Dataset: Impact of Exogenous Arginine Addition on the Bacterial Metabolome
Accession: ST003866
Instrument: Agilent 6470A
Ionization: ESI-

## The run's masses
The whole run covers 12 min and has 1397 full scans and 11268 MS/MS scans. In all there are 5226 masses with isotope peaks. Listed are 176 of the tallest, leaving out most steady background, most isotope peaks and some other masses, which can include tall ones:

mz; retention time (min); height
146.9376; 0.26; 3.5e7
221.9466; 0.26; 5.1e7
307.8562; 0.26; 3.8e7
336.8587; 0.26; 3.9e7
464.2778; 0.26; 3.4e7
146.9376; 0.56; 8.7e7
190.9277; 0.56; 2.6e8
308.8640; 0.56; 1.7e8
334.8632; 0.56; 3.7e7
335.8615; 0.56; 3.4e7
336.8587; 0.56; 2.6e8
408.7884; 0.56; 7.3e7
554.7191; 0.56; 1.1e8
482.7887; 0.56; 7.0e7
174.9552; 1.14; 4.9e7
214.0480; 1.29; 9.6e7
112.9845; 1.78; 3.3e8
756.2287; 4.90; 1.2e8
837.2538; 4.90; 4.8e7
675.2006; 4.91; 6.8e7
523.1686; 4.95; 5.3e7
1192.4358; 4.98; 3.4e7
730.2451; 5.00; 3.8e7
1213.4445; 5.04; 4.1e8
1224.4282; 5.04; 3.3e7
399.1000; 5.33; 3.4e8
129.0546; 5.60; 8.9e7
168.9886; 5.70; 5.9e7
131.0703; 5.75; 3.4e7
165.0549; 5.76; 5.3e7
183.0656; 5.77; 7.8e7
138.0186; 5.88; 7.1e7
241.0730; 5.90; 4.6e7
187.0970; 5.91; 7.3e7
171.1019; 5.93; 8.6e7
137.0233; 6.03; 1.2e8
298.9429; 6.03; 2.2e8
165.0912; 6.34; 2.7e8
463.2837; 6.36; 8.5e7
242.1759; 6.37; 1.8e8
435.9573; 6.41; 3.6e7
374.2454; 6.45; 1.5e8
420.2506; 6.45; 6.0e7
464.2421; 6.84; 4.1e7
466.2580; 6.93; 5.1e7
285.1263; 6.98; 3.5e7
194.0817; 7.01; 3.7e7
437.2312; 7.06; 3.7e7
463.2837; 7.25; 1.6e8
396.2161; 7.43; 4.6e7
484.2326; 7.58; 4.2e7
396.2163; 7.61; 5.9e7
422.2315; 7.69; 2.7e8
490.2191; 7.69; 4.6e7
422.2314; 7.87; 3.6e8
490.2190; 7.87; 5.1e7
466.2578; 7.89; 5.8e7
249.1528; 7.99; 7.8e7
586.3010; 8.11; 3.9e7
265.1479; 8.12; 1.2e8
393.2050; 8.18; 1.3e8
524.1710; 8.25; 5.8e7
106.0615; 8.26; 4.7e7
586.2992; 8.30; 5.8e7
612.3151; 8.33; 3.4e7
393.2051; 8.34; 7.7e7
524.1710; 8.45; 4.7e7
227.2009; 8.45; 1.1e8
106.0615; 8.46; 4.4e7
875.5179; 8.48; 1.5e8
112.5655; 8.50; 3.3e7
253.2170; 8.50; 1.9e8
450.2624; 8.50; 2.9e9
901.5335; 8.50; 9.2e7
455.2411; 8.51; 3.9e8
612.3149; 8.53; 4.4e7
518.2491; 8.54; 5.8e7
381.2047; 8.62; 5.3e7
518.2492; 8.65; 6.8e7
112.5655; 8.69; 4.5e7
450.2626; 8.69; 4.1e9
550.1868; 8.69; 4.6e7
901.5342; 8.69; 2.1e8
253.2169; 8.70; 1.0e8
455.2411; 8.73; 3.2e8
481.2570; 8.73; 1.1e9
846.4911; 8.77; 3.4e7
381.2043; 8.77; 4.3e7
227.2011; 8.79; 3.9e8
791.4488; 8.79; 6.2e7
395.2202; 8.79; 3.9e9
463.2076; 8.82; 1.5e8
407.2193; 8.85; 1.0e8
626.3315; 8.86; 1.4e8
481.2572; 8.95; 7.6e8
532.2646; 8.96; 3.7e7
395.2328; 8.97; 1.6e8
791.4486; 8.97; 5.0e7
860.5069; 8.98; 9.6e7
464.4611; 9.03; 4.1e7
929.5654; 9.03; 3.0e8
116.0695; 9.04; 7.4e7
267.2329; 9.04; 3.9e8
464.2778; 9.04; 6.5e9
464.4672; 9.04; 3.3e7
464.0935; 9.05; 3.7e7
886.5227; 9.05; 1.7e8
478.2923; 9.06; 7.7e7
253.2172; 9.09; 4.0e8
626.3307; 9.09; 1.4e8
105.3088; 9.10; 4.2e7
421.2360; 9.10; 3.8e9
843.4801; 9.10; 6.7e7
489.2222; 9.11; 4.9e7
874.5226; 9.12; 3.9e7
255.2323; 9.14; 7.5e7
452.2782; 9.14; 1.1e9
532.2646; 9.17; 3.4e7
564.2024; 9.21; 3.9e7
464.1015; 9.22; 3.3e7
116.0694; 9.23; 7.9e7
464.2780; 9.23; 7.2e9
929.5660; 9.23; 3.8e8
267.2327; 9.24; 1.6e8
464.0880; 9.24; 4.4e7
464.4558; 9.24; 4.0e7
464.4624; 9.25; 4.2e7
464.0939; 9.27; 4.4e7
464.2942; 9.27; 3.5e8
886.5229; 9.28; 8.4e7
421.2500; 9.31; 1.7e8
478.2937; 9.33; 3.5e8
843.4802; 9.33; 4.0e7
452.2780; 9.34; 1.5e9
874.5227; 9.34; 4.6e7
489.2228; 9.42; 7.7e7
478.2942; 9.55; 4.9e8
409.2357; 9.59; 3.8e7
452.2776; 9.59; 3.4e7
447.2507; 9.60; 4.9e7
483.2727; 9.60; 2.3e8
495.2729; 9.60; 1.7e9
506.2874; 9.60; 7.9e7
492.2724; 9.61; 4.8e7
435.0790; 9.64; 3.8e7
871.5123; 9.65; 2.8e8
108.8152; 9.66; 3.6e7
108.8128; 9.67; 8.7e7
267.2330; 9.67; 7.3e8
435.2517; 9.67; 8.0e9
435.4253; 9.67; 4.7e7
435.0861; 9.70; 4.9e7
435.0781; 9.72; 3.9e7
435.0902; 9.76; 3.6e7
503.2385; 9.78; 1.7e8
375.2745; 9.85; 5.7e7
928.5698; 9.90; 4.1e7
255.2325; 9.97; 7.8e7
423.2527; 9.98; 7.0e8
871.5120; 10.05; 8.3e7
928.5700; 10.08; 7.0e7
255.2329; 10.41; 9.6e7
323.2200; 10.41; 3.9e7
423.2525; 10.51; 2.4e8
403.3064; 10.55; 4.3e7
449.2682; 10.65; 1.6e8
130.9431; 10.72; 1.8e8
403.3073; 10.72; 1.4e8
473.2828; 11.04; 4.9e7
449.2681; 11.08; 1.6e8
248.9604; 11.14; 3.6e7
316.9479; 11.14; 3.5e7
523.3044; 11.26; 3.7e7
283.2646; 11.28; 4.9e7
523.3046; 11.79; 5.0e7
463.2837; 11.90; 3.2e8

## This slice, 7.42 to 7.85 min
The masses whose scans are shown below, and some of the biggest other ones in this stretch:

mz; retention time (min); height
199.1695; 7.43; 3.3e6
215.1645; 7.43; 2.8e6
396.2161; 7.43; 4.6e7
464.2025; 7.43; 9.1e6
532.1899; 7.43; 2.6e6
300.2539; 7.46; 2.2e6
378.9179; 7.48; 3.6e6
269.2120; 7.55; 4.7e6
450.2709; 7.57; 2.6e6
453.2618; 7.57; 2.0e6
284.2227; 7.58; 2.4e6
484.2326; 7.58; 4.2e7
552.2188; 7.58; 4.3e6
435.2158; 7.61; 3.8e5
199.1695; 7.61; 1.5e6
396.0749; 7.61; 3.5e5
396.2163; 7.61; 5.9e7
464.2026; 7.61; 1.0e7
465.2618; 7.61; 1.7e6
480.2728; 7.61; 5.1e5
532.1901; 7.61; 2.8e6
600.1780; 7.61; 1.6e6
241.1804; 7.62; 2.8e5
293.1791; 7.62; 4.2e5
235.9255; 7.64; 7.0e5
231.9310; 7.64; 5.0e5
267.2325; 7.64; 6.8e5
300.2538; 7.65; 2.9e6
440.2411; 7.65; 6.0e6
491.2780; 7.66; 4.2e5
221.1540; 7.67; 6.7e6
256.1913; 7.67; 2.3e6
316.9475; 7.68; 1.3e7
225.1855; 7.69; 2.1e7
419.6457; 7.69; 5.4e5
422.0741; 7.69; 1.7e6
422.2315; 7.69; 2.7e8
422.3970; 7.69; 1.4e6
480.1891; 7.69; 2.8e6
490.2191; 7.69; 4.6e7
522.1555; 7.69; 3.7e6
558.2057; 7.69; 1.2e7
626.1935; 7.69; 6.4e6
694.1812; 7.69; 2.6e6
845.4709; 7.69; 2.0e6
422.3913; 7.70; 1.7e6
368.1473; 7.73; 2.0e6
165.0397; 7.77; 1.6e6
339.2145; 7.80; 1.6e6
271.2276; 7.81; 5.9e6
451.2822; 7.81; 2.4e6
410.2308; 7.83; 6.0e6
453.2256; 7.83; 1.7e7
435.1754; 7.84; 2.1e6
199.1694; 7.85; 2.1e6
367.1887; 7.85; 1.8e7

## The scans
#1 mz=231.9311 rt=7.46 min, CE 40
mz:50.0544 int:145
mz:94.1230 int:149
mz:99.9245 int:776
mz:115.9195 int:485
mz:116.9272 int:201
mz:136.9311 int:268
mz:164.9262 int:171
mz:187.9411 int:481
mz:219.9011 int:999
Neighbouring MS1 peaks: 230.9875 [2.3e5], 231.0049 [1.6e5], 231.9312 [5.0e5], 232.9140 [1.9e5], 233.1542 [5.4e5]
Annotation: Reads as inorganic or metal-containing ion.

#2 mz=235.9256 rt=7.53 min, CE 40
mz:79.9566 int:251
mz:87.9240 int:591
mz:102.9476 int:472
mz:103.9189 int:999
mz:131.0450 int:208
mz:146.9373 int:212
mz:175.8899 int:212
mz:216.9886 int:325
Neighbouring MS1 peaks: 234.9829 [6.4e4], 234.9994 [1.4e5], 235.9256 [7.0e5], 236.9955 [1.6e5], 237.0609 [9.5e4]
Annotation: Reads as inorganic or metal-containing ion.

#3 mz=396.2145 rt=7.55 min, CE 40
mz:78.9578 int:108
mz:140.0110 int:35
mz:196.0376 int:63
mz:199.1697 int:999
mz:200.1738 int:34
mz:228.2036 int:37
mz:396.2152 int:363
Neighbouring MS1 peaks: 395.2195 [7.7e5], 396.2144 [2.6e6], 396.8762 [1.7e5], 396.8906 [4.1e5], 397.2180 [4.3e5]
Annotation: Fragments are those of a lysophosphatidylethanolamine. Mass fits LPE 12:0, C17H36NO7P, as [M-H]-.
Annotated peaks:
  396.2152 C17H35NO7P- precursor
  199.1697 C12H23O2-
  196.0376 C5H11NO5P-
  78.9578 O3P-

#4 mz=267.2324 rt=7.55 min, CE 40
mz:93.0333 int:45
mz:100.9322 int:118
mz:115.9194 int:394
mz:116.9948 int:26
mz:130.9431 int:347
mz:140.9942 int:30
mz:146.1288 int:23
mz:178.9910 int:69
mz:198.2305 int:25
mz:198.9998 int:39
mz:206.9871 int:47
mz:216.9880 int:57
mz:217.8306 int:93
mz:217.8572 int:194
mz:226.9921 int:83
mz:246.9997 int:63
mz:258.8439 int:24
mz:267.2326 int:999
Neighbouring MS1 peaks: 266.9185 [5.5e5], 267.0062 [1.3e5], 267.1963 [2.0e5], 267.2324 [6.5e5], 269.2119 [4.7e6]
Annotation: The ion is C17H31O2-. May be an in-source fragment. The spectrum may be mixed.

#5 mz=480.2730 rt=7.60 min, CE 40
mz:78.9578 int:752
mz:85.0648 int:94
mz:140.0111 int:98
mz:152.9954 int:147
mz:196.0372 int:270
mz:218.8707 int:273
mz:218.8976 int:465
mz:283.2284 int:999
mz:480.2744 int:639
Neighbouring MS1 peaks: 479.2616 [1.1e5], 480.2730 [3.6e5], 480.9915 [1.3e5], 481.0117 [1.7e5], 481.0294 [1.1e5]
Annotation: The ion is C22H43NO8P-. Likely class: Glycerophospholipids.
Annotated peaks:
  480.2744 C22H43NO8P- precursor
  283.2284 C17H31O3-
  196.0372 C5H11NO5P-
  152.9954 C3H6O5P-
  140.0111 C2H7NO4P-
  85.0648 C5H9O-
  78.9578 O3P-

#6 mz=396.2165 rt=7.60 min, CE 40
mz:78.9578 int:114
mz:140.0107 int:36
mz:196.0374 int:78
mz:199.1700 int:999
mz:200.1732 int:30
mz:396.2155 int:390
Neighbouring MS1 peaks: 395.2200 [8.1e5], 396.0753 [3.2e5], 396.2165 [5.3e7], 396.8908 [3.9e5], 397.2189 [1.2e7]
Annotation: Lipid: LPE 12:0 (C17H36NO7P, [M-H]-). The spectrum gives chain length, not branching or attachment site.
Annotated peaks:
  396.2155 C17H35NO7P- precursor
  199.1700 C12H23O2-
  196.0374 C5H11NO5P-
  78.9578 O3P-

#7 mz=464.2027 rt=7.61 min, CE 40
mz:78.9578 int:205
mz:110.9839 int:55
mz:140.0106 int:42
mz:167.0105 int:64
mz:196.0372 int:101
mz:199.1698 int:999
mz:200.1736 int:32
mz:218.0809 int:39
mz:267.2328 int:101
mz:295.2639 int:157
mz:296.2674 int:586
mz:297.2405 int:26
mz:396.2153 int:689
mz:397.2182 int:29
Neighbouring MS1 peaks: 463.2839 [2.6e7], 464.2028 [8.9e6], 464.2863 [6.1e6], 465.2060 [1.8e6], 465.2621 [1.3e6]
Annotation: Appears at about the same time as scan 3, and the two masses fit one molecule, C17H36NO7P, as [M-H]- there and [M-H+HCOONa]- here. Tentatively the lipid LPE 12:0 (C17H36NO7P, [M-H+HCOONa]-). Another ion of the same compound would help confirm this.
Annotated peaks:
  396.2153 C17H35NO7P- (CHNaO2 lost)
  267.2328 C17H31O2-
  199.1698 C12H23O2-
  78.9578 O3P-

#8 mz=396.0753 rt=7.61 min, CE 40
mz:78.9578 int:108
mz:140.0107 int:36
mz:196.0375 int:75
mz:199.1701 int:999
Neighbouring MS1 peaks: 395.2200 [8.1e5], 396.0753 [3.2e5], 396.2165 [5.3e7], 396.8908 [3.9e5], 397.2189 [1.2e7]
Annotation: Best ion formula, uncertain: C17H18NO8S-. Some main peaks are unassigned, so the spectrum may be mixed. The spectrum may be mixed.

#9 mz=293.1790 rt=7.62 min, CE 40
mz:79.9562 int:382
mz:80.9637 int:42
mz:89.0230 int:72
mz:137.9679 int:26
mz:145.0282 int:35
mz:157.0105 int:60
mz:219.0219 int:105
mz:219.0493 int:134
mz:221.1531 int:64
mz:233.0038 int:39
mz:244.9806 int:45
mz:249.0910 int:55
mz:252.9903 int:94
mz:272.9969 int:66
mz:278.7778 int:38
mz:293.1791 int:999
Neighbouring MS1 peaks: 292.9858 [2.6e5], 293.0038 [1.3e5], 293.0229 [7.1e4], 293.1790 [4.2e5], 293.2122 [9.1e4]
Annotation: Best ion formula, uncertain: C14H29O4S-. The spectrum may be mixed.

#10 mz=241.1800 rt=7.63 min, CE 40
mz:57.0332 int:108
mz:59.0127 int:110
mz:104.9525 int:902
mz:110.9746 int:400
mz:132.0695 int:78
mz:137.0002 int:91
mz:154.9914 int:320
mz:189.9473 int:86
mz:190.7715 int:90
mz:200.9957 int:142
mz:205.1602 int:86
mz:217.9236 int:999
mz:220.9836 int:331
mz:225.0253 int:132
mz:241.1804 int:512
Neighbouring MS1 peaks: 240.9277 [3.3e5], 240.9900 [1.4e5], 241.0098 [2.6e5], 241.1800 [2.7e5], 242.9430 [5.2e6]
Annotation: No confident formula. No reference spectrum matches. The spectrum may be mixed.

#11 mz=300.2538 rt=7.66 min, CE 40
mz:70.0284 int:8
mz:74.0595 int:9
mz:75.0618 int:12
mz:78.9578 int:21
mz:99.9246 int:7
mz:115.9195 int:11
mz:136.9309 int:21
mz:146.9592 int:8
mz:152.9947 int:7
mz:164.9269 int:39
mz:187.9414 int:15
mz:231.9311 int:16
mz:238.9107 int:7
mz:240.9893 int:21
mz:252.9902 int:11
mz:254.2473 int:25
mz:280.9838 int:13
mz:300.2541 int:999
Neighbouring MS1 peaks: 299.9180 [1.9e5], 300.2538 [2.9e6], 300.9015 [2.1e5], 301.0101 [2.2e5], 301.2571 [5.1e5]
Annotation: Best ion formula, uncertain: C17H34NO3-. A better scan would help confirm this.

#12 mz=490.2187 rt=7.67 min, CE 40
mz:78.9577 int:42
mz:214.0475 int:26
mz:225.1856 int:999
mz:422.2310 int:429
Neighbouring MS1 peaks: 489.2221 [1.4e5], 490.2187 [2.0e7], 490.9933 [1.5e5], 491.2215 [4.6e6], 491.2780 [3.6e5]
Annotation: Tentatively the lipid LPE 14:1 (C19H38NO7P, [M-H+HCOONa]-). Another ion of the same compound would help confirm this.
Annotated peaks:
  422.2310 C19H37NO7P- (CHNaO2 lost)
  225.1856 C14H25O2-
  78.9577 O3P-

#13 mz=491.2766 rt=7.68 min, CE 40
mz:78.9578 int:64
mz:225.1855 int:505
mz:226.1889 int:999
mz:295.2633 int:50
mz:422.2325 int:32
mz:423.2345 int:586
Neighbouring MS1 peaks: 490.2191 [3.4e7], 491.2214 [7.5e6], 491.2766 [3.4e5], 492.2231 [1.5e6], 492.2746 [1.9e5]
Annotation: Best ion formula, uncertain: C24H44O8P-. The spectrum may be mixed.

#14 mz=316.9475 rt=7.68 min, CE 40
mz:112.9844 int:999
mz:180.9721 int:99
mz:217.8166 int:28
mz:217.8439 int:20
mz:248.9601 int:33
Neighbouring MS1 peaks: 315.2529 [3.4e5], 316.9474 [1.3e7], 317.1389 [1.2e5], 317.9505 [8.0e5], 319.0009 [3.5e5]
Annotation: Reads as salt cluster ion (C5HO6F6Na2-).

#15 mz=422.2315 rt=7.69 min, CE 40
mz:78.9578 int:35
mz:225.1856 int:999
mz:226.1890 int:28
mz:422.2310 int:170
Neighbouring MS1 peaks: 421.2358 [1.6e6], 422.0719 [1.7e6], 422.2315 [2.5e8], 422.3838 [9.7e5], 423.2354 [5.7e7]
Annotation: Appears at about the same time as scan 12, and together they fit one molecule, C19H38NO7P, as [M-H+HCOONa]- there and [M-H]- here. Lipid: LPE 14:1 (C19H38NO7P, [M-H]-).
Annotated peaks:
  422.2310 C19H37NO7P- precursor
  225.1856 C14H25O2-

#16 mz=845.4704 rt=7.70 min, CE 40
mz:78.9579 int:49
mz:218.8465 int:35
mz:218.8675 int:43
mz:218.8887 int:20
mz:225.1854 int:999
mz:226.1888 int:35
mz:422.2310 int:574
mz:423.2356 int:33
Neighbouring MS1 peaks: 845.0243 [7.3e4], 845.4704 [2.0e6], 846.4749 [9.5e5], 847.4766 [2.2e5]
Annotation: Comes out with scan 15, and together they fit one molecule, C19H38NO7P, as [M-H]- there and [2M-H]- here. The ion is then C38H75N2O14P2-.
Annotated peaks:
  225.1854 C14H25O2-
  78.9579 O3P-

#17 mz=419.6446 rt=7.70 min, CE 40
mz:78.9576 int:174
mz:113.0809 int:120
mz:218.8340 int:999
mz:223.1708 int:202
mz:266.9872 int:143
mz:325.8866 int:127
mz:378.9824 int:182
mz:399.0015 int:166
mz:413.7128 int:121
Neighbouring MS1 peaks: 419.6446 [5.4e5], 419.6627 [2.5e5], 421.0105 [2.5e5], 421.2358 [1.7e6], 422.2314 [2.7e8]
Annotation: Reads as inorganic or metal-containing ion. The spectrum may be mixed.

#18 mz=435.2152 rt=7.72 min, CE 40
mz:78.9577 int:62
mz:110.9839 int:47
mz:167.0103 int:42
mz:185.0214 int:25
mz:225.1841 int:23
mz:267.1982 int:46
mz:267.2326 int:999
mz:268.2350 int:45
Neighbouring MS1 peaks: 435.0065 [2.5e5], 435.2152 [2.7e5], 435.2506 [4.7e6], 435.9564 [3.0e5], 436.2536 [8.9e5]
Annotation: Tentatively the lipid LPG 14:1 (C20H39O9P, [M-H-H2O]-). Another ion of the same compound would help confirm this. The spectrum may be mixed.
Annotated peaks:
  267.2326 C17H31O2-
  167.0103 C4H8O5P-
  110.9839 CH4O4P-
  78.9577 O3P-

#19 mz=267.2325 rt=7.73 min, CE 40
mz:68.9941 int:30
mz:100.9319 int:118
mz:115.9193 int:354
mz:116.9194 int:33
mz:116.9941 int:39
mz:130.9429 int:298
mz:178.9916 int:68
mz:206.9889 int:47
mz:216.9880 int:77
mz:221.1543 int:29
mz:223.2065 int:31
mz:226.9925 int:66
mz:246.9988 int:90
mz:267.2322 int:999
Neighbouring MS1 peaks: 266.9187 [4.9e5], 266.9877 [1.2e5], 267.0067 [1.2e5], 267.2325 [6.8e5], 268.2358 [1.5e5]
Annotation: The ion is C17H31O2-. May be an in-source fragment. The spectrum may be mixed.

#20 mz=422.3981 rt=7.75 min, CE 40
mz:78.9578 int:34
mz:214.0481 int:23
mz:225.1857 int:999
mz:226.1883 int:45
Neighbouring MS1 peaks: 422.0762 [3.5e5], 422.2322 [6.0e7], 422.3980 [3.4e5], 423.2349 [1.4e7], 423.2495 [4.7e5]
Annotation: Formula candidates: C27H52NO2- 0.56. The first would be C27H53NO2 as [M-H]-. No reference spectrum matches. The spectrum may be mixed.

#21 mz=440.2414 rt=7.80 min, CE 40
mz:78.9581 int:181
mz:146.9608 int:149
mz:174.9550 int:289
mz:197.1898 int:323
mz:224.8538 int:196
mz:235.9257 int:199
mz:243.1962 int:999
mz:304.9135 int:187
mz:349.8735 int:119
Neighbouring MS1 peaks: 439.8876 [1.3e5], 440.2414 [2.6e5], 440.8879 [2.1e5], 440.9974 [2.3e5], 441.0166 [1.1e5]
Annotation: Best ion formula, uncertain: C19H39NO8P-. Another ion of the same compound would help confirm this. The spectrum may be mixed.
Annotated peaks:
  243.1962 C14H27O3-
  197.1898 C13H25O-
  78.9581 O3P-

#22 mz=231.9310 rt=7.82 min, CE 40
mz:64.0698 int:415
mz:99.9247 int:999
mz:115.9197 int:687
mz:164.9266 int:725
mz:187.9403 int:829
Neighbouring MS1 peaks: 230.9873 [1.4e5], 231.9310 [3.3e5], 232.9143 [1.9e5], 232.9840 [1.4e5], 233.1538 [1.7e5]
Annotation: Reads as inorganic or metal-containing ion.

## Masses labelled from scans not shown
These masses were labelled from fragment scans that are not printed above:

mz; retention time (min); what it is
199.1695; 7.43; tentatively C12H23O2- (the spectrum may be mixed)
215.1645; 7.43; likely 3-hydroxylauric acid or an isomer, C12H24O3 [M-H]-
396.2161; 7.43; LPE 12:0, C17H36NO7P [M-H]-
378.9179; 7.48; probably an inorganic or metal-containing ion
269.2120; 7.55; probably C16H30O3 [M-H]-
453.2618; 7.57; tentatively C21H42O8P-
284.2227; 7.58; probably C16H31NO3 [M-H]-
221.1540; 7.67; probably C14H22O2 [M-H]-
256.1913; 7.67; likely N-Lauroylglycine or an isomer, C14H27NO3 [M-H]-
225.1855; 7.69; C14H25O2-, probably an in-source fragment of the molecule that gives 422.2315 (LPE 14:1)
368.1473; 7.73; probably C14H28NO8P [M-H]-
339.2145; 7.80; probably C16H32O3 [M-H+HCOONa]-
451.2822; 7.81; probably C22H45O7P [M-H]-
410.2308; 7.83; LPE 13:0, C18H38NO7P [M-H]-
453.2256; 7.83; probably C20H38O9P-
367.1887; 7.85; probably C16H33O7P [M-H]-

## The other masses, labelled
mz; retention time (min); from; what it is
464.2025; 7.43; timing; probably [M-H+HCOONa]- of the molecule that gives 396.2161 (LPE 12:0)
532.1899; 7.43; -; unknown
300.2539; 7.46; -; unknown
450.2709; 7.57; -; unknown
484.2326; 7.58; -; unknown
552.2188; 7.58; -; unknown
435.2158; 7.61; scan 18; tentatively LPG 14:1, C20H39O9P [M-H-H2O]- (the spectrum may be mixed)
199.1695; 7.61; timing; probably an in-source fragment of the molecule that gives 396.2163 (LPE 12:0)
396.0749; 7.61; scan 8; tentatively C17H18NO8S- (the spectrum may be mixed)
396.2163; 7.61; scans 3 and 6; LPE 12:0, C17H36NO7P [M-H]-
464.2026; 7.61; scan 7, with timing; probably [M-H+HCOONa]- of the molecule that gives 396.2163 (LPE 12:0)
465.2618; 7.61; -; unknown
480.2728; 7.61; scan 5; C22H43NO8P-
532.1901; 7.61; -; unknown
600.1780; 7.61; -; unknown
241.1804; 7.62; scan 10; unknown
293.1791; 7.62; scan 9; tentatively C14H29O4S- (the spectrum may be mixed)
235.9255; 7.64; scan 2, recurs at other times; probably an inorganic or metal-containing ion (perhaps background, or a peak's tail)
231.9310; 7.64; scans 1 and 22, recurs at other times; probably an inorganic or metal-containing ion (perhaps background, or a peak's tail)
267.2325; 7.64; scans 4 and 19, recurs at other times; probably C17H31O2- (the spectrum may be mixed) (perhaps background, or a peak's tail)
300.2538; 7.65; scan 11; tentatively C17H34NO3-
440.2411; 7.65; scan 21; tentatively C19H39NO8P- (the spectrum may be mixed)
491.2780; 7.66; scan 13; tentatively C24H44O8P- (the spectrum may be mixed)
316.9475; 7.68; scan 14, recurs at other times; probably a salt cluster ion (perhaps background, or a peak's tail)
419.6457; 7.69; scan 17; probably an inorganic or metal-containing ion
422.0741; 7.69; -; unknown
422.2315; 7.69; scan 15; LPE 14:1, C19H38NO7P [M-H]-
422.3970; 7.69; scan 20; unknown
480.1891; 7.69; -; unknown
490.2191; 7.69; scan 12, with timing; probably [M-H+HCOONa]- of the molecule that gives 422.2315 (LPE 14:1)
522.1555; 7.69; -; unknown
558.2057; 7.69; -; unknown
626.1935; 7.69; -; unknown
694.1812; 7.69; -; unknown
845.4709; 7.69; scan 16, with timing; probably [2M-H]- of the molecule that gives 422.2315 (LPE 14:1)
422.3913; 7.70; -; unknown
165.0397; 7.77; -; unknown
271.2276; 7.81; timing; probably [M-H]- of the molecule that gives 339.2145 (C16H32O3)
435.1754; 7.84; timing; probably [M-H+HCOONa]- of the molecule that gives 367.1887 (C16H33O7P)
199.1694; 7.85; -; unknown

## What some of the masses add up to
- At 7.43 min, 2 masses probably come from one molecule, LPE 12:0 (C17H36NO7P): 396.2161 [M-H]- and 464.2025 [M-H+HCOONa]-.
- At 7.61 min, 3 masses probably come from one molecule, LPE 12:0 (C17H36NO7P): 396.2163 [M-H]-, 464.2026 [M-H+HCOONa]- and 199.1695 fragment.
- At 7.69 min, 4 masses probably come from one molecule, LPE 14:1 (C19H38NO7P): 422.2315 [M-H]-, 490.2191 [M-H+HCOONa]-, 845.4709 [2M-H]- and 225.1855 fragment.
- At 7.80 min, 2 masses probably come from one molecule, C16H32O3: 339.2145 [M-H+HCOONa]- and 271.2276 [M-H]-.
- At 7.85 min, 2 masses probably come from one molecule, C16H33O7P: 367.1887 [M-H]- and 435.1754 [M-H+HCOONa]-.